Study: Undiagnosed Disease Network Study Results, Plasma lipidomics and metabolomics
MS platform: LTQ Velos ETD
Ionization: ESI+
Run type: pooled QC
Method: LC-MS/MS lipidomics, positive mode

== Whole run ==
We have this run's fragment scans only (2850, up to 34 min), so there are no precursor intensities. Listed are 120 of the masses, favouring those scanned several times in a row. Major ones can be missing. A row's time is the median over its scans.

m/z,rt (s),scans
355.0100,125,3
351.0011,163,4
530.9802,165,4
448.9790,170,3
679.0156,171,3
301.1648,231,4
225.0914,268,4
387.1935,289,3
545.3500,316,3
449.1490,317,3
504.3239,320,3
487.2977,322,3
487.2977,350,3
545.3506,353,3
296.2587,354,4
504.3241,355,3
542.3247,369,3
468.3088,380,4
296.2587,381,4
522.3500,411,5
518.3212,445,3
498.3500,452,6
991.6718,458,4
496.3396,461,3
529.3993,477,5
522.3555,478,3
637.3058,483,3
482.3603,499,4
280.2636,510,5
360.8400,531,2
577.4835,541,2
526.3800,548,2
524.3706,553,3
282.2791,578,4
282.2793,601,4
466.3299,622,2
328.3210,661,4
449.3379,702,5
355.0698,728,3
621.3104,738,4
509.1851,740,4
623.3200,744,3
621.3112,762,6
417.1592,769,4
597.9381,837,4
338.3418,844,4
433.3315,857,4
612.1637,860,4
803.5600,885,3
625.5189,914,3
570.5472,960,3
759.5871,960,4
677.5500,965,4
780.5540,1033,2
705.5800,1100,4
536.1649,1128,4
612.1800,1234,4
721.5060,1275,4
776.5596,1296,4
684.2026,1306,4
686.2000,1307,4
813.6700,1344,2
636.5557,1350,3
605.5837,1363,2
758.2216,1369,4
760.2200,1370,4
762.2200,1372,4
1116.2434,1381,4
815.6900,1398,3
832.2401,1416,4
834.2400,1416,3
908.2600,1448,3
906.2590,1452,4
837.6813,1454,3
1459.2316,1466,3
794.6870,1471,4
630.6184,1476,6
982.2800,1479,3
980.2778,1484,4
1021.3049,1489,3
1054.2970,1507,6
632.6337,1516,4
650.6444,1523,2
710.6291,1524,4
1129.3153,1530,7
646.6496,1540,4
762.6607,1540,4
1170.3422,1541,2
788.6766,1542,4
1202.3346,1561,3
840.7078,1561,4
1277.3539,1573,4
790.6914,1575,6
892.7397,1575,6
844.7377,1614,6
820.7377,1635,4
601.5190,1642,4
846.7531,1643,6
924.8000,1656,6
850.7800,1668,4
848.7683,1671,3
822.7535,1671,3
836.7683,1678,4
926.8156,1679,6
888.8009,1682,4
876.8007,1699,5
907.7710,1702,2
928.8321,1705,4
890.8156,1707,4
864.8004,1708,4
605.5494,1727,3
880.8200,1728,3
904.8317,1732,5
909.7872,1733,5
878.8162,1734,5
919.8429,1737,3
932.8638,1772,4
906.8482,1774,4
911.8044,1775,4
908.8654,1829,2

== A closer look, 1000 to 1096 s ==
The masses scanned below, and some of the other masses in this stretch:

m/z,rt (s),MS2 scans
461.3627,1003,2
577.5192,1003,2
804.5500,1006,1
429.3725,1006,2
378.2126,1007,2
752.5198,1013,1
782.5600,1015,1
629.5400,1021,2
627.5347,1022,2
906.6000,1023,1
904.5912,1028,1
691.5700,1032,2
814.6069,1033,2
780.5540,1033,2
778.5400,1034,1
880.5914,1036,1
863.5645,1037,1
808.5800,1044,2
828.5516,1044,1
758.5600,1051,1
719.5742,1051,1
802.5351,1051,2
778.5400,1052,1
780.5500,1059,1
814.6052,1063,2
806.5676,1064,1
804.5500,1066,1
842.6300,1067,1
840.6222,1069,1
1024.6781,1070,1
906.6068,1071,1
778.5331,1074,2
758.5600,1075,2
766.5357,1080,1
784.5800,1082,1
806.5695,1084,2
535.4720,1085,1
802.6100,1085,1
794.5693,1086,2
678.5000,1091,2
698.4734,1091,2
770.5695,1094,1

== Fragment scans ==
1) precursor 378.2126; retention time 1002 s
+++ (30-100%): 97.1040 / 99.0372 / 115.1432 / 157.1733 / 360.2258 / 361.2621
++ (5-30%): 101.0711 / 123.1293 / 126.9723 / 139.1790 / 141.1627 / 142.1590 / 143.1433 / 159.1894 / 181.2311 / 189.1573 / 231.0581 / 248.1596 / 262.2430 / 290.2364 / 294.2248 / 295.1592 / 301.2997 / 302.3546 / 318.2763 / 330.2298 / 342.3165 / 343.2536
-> By mass alone: 143.1433 C9H19O+, 142.1590 C9H20N+, 101.0711 C4H9N2O+.

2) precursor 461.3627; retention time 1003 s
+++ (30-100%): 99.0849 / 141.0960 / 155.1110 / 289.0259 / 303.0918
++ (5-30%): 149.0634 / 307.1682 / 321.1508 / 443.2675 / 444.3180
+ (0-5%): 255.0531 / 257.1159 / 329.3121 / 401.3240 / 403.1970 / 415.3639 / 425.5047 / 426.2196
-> Ion formula C29H49O4+; adduct and structure open. This scan alone may not settle the call. Some main peaks are unassigned, so the spectrum may be mixed.

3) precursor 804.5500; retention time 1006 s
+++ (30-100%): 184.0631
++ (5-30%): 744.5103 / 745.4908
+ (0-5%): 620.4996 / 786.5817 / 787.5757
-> Ion formula C46H79NO8P+; adduct and structure open. This scan alone may not settle the call.

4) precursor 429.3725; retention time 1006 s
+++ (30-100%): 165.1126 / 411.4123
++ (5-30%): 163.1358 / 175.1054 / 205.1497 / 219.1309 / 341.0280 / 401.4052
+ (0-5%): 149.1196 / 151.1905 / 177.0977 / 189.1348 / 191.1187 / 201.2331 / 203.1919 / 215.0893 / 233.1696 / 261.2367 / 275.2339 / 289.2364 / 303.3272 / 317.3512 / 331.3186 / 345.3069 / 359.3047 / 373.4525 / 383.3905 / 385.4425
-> Ion formula C29H49O2+; adduct and structure open. This scan alone may not settle the call. Some main peaks are unassigned, so the spectrum may be mixed.

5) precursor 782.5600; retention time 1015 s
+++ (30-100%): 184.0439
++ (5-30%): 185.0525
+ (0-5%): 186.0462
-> Best ion formula, uncertain: C44H79NO8P+. The selected precursor is its M+2 isotope peak.

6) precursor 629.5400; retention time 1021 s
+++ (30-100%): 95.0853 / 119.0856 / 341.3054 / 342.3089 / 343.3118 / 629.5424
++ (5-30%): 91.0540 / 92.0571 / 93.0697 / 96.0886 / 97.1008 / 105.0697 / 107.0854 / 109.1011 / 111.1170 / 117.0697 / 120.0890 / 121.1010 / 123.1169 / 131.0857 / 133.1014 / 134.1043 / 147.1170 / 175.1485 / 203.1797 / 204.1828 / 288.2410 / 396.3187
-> By mass alone: 147.1170 C11H15+, 133.1014 C10H13+, 131.0857 C10H11+, 123.1169 C9H15+, 121.1010 C9H13+, 119.0856 C9H11+, 117.0697 C9H9+, 111.1170 C8H15+, 109.1011 C8H13+, 107.0854 C8H11+, 105.0697 C8H9+, 97.1008 C7H13+, 95.0853 C7H11+, 93.0697 C7H9+, 91.0540 C7H7+. Commonly read as 91.0540 (benzyl or tropylium), though other structures fit.

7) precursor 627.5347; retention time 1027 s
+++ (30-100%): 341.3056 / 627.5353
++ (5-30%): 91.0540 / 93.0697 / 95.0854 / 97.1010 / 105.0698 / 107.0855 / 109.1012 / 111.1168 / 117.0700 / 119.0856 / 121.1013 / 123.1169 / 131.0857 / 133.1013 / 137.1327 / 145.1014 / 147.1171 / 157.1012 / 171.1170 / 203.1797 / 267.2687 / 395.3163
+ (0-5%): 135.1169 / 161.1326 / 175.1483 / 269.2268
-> Best ion formula, uncertain: C41H71O4+.
Peaks: 627.5353 = C41H71O4+ (precursor); 395.3163 = C24H43O4+; 341.3056 = C21H41O3+; 269.2268 = C20H29+; 267.2687 = C18H35O+; 203.1797 = C15H23+; 171.1170 = C13H15+; 161.1326 = C12H17+; 157.1012 = C12H13+; 147.1171 = C11H15+; 145.1014 = C11H13+; 137.1327 = C10H17+; 135.1169 = C10H15+; 133.1013 = C10H13+; 131.0857 = C10H11+; 123.1169 = C9H15+; 121.1013 = C9H13+; 119.0856 = C9H11+; 117.0700 = C9H9+; 111.1168 = C8H15+; 109.1012 = C8H13+; 107.0855 = C8H11+; 105.0698 = C8H9+; 97.1010 = C7H13+; 95.0854 = C7H11+; 93.0697 = C7H9+; 91.0540 = C7H7+

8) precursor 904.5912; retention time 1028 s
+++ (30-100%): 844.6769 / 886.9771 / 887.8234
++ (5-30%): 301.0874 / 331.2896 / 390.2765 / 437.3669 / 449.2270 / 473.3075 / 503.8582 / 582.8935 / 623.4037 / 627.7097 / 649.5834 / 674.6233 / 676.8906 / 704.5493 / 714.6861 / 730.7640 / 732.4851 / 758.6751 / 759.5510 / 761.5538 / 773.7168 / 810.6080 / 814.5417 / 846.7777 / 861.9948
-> Best ion formula, uncertain: C47H87NO13P+.

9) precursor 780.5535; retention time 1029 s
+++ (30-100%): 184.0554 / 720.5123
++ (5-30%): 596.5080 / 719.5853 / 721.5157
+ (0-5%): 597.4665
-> Best ion formula, uncertain: C44H79NO8P+. This scan alone may not settle the call. Some main peaks are unassigned, so the spectrum may be mixed.

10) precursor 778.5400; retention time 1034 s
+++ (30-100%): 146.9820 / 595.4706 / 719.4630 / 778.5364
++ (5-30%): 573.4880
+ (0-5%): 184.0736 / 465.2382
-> Best ion formula, uncertain: C42H78NNaO8P+. Likely class: Glycerophospholipids.
Peaks: 778.5364 = C42H78NNaO8P+ (precursor); 719.4630 = C39H69NaO8P+ loss of C3H9N; 146.9820 = C2H5NaO4P+

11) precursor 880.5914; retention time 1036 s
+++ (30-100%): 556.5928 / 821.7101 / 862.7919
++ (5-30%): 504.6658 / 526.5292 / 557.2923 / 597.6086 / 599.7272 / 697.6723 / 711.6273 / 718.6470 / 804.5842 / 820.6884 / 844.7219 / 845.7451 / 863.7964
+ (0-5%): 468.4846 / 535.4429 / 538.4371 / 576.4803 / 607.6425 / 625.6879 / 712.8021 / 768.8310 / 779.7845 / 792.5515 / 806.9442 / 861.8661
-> Best ion formula, uncertain: C45H87NO13P+.

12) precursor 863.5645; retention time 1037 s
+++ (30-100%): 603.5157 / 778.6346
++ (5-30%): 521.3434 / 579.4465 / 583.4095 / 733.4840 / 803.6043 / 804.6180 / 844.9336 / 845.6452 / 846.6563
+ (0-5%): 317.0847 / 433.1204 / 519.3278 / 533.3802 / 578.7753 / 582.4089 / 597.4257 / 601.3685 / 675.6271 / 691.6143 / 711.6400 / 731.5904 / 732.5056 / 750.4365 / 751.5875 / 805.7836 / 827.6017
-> Likely formula C45H83O13P ([M+H]+, ion C45H84O13P+). This scan alone may not settle the call.
Peaks: 733.4840 = C35H74O13P+; 603.5157 = C42H67O2+; 597.4257 = C34H62O6P+; 579.4465 = C31H63O9+

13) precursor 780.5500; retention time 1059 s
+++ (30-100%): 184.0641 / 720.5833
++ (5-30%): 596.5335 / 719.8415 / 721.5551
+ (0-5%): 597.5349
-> Best ion formula, uncertain: C44H79NO8P+. This scan alone may not settle the call.
Peaks: 721.5551 = C43H78O6P+ loss of CHNO2

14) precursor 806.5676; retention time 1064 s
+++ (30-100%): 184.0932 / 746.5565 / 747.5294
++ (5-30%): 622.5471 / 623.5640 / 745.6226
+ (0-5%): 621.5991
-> Best ion formula, uncertain: C46H81NO8P+. This scan alone may not settle the call.

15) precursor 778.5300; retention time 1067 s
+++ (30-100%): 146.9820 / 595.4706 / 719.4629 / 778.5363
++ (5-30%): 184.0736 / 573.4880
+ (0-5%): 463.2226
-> Best ion formula, uncertain: C42H78NNaO8P+.
Peaks: 778.5363 = C42H78NNaO8P+ (precursor); 719.4629 = C39H69NaO8P+ loss of C3H9N; 146.9820 = C2H5NaO4P+

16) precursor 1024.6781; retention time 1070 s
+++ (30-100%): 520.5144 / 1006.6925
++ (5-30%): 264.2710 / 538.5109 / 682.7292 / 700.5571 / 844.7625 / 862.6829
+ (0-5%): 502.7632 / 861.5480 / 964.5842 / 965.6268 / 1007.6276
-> Best ion formula, uncertain: C52H98NO18+. Some main peaks are unassigned, so the spectrum may be mixed.

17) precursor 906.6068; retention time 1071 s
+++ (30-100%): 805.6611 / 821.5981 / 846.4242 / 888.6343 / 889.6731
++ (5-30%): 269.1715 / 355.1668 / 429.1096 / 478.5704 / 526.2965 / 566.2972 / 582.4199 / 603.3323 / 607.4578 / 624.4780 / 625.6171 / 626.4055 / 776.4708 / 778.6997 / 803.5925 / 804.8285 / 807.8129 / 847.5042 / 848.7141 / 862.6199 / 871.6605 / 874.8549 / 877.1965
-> Best ion formula, uncertain: C47H89NO13P+. Some main peaks are unassigned, so the spectrum may be mixed.

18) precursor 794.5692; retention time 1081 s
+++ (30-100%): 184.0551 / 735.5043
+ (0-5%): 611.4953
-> Best ion formula, uncertain: C45H81NO8P+. This scan alone may not settle the call. Some main peaks are unassigned, so the spectrum may be mixed.

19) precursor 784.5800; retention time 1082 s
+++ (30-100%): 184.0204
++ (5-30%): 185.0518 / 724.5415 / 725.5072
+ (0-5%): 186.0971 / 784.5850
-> Best ion formula, uncertain: C44H83NO8P+. This scan alone may not settle the call.

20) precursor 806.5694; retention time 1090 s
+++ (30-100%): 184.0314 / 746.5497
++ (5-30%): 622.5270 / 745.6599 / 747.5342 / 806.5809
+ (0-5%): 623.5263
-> Likely formula C46H80NO8P ([M+H]+, ion C46H81NO8P+). This scan alone may not settle the call.
Peaks: 747.5342 = C44H76O7P+ loss of C2H5NO; 746.5497 = C44H77NO6P+ loss of C2H4O2

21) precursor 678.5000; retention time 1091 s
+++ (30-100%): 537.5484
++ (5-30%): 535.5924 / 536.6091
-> Reads as inorganic or metal-containing ion. This scan alone may not settle the call.

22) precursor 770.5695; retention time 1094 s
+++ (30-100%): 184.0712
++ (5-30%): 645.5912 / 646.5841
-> Ion formula C43H81NO8P+; adduct and structure open.

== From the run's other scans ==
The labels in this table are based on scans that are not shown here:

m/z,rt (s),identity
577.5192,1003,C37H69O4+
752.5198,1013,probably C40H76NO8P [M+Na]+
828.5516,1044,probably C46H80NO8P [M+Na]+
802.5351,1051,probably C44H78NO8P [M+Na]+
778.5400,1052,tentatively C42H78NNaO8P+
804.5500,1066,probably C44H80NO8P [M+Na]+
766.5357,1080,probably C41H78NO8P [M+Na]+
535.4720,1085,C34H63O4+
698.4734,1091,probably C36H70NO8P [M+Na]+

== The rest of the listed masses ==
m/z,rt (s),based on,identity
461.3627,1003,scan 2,probably C29H49O4+ (the spectrum may be mixed)
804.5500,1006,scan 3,probably C46H79NO8P+
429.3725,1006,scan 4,probably C29H49O2+ (the spectrum may be mixed)
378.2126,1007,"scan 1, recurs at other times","unlabelled (perhaps background, or a peak's tail)"
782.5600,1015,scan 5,perhaps an isotope peak of C44H79NO8P+
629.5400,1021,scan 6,unlabelled
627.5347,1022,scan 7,tentatively C41H71O4+
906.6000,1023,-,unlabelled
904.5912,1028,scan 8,tentatively C47H87NO13P+
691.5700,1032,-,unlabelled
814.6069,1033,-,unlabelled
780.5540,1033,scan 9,tentatively C44H79NO8P+ (the spectrum may be mixed)
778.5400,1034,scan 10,tentatively C42H78NNaO8P+
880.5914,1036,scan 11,tentatively C45H87NO13P+
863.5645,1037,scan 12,probably C45H83O13P [M+H]+
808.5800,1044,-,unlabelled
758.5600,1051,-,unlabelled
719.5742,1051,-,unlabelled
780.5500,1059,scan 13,tentatively C44H79NO8P+
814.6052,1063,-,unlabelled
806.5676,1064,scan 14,tentatively C46H81NO8P+
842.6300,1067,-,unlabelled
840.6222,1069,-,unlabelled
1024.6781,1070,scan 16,tentatively C52H98NO18+ (the spectrum may be mixed)
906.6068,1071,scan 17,tentatively C47H89NO13P+ (the spectrum may be mixed)
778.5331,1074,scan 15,tentatively C42H78NNaO8P+
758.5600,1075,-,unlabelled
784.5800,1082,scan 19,tentatively C44H83NO8P+
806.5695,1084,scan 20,probably C46H80NO8P [M+H]+
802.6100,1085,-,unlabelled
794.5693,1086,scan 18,tentatively C45H81NO8P+ (the spectrum may be mixed)
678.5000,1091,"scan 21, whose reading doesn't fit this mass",unlabelled
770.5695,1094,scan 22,probably C43H81NO8P+